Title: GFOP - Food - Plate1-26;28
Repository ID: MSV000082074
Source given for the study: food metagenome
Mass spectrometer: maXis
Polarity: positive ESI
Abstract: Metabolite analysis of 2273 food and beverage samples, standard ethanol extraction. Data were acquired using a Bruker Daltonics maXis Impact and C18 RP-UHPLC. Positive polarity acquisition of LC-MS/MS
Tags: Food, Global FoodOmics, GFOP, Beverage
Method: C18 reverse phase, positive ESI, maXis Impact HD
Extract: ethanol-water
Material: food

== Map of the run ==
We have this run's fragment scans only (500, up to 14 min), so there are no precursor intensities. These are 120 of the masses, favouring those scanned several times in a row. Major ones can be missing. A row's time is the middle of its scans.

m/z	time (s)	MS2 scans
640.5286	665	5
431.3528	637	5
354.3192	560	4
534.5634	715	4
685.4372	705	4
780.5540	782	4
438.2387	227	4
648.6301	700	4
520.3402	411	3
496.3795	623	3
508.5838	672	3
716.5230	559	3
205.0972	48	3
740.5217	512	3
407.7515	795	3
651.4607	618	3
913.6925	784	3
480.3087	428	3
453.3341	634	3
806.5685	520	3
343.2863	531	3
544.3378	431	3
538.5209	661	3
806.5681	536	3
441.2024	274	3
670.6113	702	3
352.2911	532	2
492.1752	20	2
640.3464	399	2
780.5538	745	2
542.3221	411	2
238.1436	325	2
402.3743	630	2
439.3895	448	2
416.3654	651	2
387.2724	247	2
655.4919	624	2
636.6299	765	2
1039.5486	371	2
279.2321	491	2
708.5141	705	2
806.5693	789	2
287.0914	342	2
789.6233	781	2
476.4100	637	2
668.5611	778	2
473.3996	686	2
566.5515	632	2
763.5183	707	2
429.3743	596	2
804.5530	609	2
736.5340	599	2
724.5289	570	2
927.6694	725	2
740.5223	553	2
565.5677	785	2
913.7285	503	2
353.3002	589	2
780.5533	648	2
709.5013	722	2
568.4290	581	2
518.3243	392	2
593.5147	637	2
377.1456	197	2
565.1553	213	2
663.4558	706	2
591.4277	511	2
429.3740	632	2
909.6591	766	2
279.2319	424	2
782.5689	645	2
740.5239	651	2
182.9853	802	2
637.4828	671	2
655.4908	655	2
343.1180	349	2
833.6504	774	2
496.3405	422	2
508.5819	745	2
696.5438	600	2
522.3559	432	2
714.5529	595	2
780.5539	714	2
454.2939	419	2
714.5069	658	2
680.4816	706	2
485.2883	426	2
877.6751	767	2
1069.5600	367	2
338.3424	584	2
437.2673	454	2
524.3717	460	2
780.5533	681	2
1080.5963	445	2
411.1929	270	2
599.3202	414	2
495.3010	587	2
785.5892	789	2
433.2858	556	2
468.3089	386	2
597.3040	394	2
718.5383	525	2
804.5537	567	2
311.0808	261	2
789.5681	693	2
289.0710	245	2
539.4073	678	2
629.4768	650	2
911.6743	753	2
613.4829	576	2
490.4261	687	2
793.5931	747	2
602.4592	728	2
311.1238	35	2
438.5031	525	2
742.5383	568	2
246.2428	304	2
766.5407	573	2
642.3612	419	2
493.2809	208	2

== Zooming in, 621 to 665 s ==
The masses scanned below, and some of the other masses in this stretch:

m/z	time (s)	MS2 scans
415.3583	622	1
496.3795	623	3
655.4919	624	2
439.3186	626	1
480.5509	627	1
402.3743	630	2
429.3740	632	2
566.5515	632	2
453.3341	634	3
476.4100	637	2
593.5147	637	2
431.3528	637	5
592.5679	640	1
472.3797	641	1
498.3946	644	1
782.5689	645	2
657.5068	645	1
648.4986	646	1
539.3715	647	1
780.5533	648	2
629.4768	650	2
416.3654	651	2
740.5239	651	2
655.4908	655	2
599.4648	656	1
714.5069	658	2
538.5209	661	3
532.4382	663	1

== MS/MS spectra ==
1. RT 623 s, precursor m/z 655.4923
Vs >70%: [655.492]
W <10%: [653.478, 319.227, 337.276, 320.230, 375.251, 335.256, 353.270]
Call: Ion formula probably C39H68NaO6+.

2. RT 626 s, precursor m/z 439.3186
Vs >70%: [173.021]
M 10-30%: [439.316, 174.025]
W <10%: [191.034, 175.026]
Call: Likely formula C27H44O3 ([M+Na]+, ion C27H44NaO3+). Class: Cinnamic acids and derivatives. This ion alone may not settle the call.
Peaks: 173.021 = C8H6NaO3+ | 439.316 = C27H44NaO3+ (precursor)

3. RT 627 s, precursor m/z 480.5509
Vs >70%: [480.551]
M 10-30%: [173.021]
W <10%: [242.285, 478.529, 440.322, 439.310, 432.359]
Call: Ion formula probably C33H70N+. This scan alone may not settle the call.

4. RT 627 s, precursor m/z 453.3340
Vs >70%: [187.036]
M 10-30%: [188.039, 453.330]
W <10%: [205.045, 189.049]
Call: Ion formula probably C28H46NaO3+.
Chance of each structure for C28H46O3 [M+Na]+: Cc1c(O)cc2c(c1C=O)OC(C)(CCCC(C)CCCC(C)CCCC(C)C)CC2, p=11% | Cc1cc(O)c(C=O)c2c1OC(C)(CCCC(C)CCCC(C)CCCC(C)C)CC2, p=10% | CC(=O)c1c(O)ccc2c1OC(C)(CCCC(C)CCCC(C)CCCC(C)C)CC2, p=6% | CC(=O)c1cc2c(cc1O)OC(C)(CCCC(C)CCCC(C)CCCC(C)C)CC2, p=4% | none of these, p=69%
Peaks: 187.036 = C9H8NaO3+ | 453.330 = C28H46NaO3+ (precursor)

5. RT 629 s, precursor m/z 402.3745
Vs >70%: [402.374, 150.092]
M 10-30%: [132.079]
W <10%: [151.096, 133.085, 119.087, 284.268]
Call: Ion formula probably C27H48NO+. This scan alone may not settle the call.
Chance of each structure for C27H47NO [M+H]+: CCCCCCCCCCCCCCCCCC(=O)N(C)CCc1ccccc1 (in silico), p=12% | none of these, p=88%
Peaks: 150.092 = C9H12NO+ | 402.374 = C27H48NO+ (precursor)

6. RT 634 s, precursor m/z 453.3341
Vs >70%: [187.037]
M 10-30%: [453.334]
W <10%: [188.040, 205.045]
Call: Ion formula probably C28H46NaO3+.
Chance of each structure for C28H46O3 [M+Na]+: Cc1c(O)cc2c(c1C=O)OC(C)(CCCC(C)CCCC(C)CCCC(C)C)CC2, p=11% | Cc1cc(O)c(C=O)c2c1OC(C)(CCCC(C)CCCC(C)CCCC(C)C)CC2, p=10% | CC(=O)c1c(O)ccc2c1OC(C)(CCCC(C)CCCC(C)CCCC(C)C)CC2, p=6% | CC(=O)c1cc2c(cc1O)OC(C)(CCCC(C)CCCC(C)CCCC(C)C)CC2, p=4% | none of these, p=69%
Peaks: 187.037 = C9H8NaO3+ | 453.334 = C28H46NaO3+ (precursor)

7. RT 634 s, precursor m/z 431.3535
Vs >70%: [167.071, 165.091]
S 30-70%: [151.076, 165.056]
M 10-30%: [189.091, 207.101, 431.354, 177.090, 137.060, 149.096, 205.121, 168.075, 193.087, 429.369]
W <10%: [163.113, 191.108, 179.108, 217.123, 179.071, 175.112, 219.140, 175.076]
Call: Ion formula probably C28H47O3+.
Chance of each structure for C28H46O3 [M+H]+: CC1=C(C)C2=C(CCC(C)(CCCC(C)CCCC(C)CCCC(C)C)O2)C(=O)C1=O, p=11% | CC(=CCC1=C(O)C(C)=C(C)C(=O)C1=O)CCCC(C)CCCC(C)CCCC(C)C, p=6% | Cc1c(O)cc2c(c1C)OC(C)(CCCC(C)CCCC(C)CCCC(C)C)CC2=O, p=5% | Cc1c(O)cc2c(c1C=O)OC(C)(CCCC(C)CCCC(C)CCCC(C)C)CC2, p=3% | none of these, p=75%
Peaks: 137.060 = C8H9O2+ | 149.096 = C10H13O+ | 151.076 = C9H11O2+ | 165.056 = C9H9O3+ | 165.091 = C10H13O2+ | 167.071 = C9H11O3+ | 175.076 = C11H11O2+ | 175.112 = C12H15O+ | 179.071 = C10H11O3+ | 189.091 = C12H13O2+ | 191.108 = C12H15O2+ | 193.087 = C11H13O3+ | 207.101 = C12H15O3+ | 217.123 = C14H17O2+ | 431.354 = C28H47O3+ (precursor)

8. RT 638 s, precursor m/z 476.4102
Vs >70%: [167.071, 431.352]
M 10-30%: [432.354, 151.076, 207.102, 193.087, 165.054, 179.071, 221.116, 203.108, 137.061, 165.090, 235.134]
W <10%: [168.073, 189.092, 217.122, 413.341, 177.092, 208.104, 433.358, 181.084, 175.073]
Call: Neutral losses: C2H7N to 431.352. Tentative formulas, best first: C30H54NO3+ 0.71. The first would be C30H53NO3 as [M+H]+. If C30H54NO3+: fragments: 431.352 C28H47O3+, 413.341 C28H45O2+, 235.134 C14H19O3+, 217.122 C14H17O2+, 207.102 C12H15O3+, 203.108 C13H15O2+, 193.087 C11H13O3+, 189.092 C12H13O2+, 179.071 C10H11O3+, 177.092 C11H13O2+, 167.071 C9H11O3+, 151.076 C9H11O2+, 137.061 C8H9O2+. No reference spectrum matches.

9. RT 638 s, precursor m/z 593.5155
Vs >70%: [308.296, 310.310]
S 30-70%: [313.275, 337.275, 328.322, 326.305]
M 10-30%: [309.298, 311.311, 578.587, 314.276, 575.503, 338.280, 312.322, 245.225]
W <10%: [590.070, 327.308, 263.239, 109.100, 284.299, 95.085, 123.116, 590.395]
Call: The ion is C37H69O5+. Some main peaks are unassigned, so the spectrum may be mixed.

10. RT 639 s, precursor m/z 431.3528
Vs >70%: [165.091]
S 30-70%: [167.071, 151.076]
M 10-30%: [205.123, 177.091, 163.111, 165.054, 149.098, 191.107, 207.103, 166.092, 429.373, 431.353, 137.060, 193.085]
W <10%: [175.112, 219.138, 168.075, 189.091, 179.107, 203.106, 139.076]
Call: Ion formula probably C28H47O3+. This scan alone may not settle the call.
Chance of each structure for C28H46O3 [M+H]+: CC1=C(C)C2=C(CCC(C)(CCCC(C)CCCC(C)CCCC(C)C)O2)C(=O)C1=O, p=7% | CC(=CCC1=C(O)C(C)=C(C)C(=O)C1=O)CCCC(C)CCCC(C)CCCC(C)C, p=4% | Cc1c(O)cc2c(c1C)OC(C)(CCCC(C)CCCC(C)CCCC(C)C)CC2=O, p=3% | none of these, p=86%
Peaks: 137.060 = C8H9O2+ | 139.076 = C8H11O2+ | 151.076 = C9H11O2+ | 163.111 = C11H15O+ | 165.054 = C9H9O3+ | 165.091 = C10H13O2+ | 167.071 = C9H11O3+ | 175.112 = C12H15O+ | 177.091 = C11H13O2+ | 179.107 = C11H15O2+ | 189.091 = C12H13O2+ | 191.107 = C12H15O2+ | 205.123 = C13H17O2+ | 207.103 = C12H15O3+ | 219.138 = C14H19O2+ | 431.353 = C28H47O3+ (precursor)

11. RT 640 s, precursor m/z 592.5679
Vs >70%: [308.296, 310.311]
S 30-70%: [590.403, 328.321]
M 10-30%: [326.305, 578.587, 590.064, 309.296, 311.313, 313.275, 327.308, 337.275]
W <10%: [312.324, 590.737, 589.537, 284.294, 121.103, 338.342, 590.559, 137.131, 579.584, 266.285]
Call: [M+H]+ of C38H73NO3; a weak lead is 2-(octadecanoylamino)ethyl (Z)-octadec-9-enoate, CCCCCCCCC=CCCCCCCCC(=O)OCCNC(=O)CCCCCCCCCCCCCCCCC or something close to it. Class: Fatty Acyls.
Peaks: 266.285 = C18H36N+ | 284.294 = C18H38NO+ | 308.296 = C20H38NO+ | 310.311 = C20H40NO+ | 313.275 = C19H37O3+ | 326.305 = C20H40NO2+ | 328.321 = C20H42NO2+ | 337.275 = C21H37O3+ | 338.342 = C22H44NO+

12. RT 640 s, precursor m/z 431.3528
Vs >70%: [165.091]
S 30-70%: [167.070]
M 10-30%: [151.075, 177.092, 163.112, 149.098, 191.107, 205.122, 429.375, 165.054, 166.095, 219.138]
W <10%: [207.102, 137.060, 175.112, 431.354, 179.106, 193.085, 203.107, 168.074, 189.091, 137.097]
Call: Ion formula probably C28H47O3+. This scan alone may not settle the call.
Chance of each structure for C28H46O3 [M+H]+: CC1=C(C)C2=C(CCC(C)(CCCC(C)CCCC(C)CCCC(C)C)O2)C(=O)C1=O, p=7% | CC(=CCC1=C(O)C(C)=C(C)C(=O)C1=O)CCCC(C)CCCC(C)CCCC(C)C, p=4% | Cc1c(O)cc2c(c1C)OC(C)(CCCC(C)CCCC(C)CCCC(C)C)CC2=O, p=3% | none of these, p=86%
Peaks: 137.060 = C8H9O2+ | 137.097 = C9H13O+ | 151.075 = C9H11O2+ | 163.112 = C11H15O+ | 165.054 = C9H9O3+ | 165.091 = C10H13O2+ | 167.070 = C9H11O3+ | 175.112 = C12H15O+ | 177.092 = C11H13O2+ | 189.091 = C12H13O2+ | 191.107 = C12H15O2+ | 203.107 = C13H15O2+ | 205.122 = C13H17O2+ | 207.102 = C12H15O3+ | 219.138 = C14H19O2+ | 431.354 = C28H47O3+ (precursor)

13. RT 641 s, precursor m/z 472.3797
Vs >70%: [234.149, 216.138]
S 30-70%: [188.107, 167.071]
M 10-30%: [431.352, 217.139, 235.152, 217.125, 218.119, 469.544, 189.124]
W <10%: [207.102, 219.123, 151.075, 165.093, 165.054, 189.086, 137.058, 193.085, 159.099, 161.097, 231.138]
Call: Ion formula probably C30H50NO3+.
Peaks: 151.075 = C9H11O2+ | 165.054 = C9H9O3+ | 167.071 = C9H11O3+ | 188.107 = C12H14NO+ | 207.102 = C12H15O3+ | 216.138 = C14H18NO+ | 234.149 = C14H20NO2+ | 431.352 = C28H47O3+

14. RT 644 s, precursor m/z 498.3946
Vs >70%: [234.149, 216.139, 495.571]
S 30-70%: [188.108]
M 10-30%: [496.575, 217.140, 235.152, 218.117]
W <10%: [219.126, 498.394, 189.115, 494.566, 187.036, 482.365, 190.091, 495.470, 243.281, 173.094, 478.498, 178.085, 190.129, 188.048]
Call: Ion formula probably C32H52NO3+.
Peaks: 188.108 = C12H14NO+ | 216.139 = C14H18NO+ | 218.117 = C13H16NO2+ | 234.149 = C14H20NO2+ | 498.394 = C32H52NO3+ (precursor)

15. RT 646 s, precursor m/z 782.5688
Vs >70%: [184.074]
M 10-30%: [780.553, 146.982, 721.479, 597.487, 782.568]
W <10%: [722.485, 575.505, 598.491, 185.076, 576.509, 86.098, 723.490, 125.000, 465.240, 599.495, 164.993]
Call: Ion formula probably C44H81NO8P+. Class: Glycerophospholipids.
Peaks: 184.074 = C5H15NO4P+ | 575.505 = C37H67O4+ | 782.568 = C44H81NO8P+ (precursor)

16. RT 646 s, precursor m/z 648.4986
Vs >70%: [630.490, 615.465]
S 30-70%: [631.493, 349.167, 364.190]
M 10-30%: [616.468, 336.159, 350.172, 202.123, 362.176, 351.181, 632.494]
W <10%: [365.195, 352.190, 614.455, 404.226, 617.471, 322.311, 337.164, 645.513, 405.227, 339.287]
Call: Ion formula probably C42H66NO4+.
Peaks: 202.123 = C13H16NO+ | 322.311 = C21H40NO+ | 336.159 = C21H22NO3+ | 349.167 = C22H23NO3+• | 352.190 = C22H26NO3+ | 364.190 = C23H26NO3+ | 615.465 = C41H61NO3+• | 630.490 = C42H64NO3+

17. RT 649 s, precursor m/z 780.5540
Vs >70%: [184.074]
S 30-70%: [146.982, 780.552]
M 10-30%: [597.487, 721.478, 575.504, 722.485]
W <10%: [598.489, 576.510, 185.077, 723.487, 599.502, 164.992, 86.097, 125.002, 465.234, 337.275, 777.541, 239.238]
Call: Ion formula probably C42H80NNaO8P+. Class: Glycerophospholipids.
Peaks: 146.982 = C2H5NaO4P+ | 721.478 = C39H71NaO8P+ | 722.485 = C39H72NaO8P+• | 780.552 = C42H80NNaO8P+ (precursor)

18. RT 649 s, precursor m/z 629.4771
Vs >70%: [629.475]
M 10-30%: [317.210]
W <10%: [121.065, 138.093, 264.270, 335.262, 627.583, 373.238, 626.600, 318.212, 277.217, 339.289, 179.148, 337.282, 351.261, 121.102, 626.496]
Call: Ion formula probably C37H66NaO6+. This scan alone may not settle the call.

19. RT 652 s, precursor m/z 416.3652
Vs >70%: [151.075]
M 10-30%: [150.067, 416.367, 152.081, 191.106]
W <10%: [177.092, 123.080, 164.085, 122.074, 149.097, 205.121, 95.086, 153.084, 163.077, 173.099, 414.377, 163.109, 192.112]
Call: Tentative formulas, best first: C24H51NO2P+ 0.16. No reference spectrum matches.

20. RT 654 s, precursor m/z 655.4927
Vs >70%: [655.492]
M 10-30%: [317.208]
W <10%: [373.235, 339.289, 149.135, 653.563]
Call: Ion formula probably C39H68NaO6+.
Peaks: 317.208 = C18H30NaO3+ | 373.235 = C21H34NaO4+ | 655.492 = C39H68NaO6+ (precursor)

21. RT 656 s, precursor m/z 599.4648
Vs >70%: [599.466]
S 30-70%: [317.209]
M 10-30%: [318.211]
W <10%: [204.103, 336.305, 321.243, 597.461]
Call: Likely formula C36H64O5 ([M+Na]+, ion C36H64NaO5+).
Peaks: 317.209 = C18H30NaO3+ | 321.243 = C20H33O3+

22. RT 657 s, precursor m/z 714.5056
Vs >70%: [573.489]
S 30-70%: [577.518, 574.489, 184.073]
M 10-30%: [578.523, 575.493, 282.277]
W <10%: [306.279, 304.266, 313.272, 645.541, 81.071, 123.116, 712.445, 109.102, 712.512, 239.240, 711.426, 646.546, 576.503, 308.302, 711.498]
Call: Ion formula probably C39H73NO8P+. This scan alone may not settle the call.
Peaks: 109.102 = C8H13+ | 184.073 = C5H15NO4P+ | 306.279 = C20H36NO+ | 573.489 = C37H65O4+ | 577.518 = C37H69O4+

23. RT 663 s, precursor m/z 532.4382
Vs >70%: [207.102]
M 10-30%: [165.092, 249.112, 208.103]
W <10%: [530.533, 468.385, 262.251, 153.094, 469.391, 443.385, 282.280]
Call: Likely formula C33H54O4 ([M+NH4]+, ion C33H58NO4+). This scan alone may not settle the call.
Chance of each structure for C33H54O4 [M+NH4]+: CC(=O)Oc1c(C)c(C)c(OC(C)=O)c(CC=C(C)CCCC(C)CCCC(C)CCCC(C)C)c1C, p=42% | CCCCCCCCCCCCCCCCC(C)=CCc1c(C)c(OC(C)=O)c(C)c(C)c1OC(C)=O, p=6% | none of these, p=52%
Peaks: 165.092 = C10H13O2+ | 207.102 = C12H15O3+ | 249.112 = C14H17O4+ | 468.385 = C31H50NO2+

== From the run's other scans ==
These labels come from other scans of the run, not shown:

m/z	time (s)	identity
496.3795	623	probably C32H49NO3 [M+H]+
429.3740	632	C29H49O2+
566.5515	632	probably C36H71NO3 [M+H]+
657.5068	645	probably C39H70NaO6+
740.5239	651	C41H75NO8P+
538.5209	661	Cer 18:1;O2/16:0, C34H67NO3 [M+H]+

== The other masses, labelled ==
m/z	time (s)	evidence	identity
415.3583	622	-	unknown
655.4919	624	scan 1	tentatively C39H68NaO6+
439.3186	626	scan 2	probably C27H44O3 [M+Na]+
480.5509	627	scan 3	tentatively C33H70N+
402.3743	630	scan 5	tentatively C27H48NO+
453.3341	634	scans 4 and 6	tentatively C28H46NaO3+
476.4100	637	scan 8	unknown
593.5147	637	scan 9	probably C37H69O5+ (the spectrum may be mixed)
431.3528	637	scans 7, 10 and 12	tentatively C28H47O3+
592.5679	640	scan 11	tentatively 2-(octadecanoylamino)ethyl (Z)-octadec-9-enoate or an isomer, C38H73NO3 [M+H]+
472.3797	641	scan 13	tentatively C30H50NO3+
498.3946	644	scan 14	tentatively C32H52NO3+
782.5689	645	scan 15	tentatively C44H81NO8P+
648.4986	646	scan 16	tentatively C42H66NO4+
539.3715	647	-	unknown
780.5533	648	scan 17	tentatively C42H80NNaO8P+
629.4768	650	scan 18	tentatively C37H66NaO6+
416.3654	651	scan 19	unknown
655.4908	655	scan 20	tentatively C39H68NaO6+
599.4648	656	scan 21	probably C36H64O5 [M+Na]+
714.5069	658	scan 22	tentatively C39H73NO8P+
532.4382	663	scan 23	probably C33H54O4 [M+NH4]+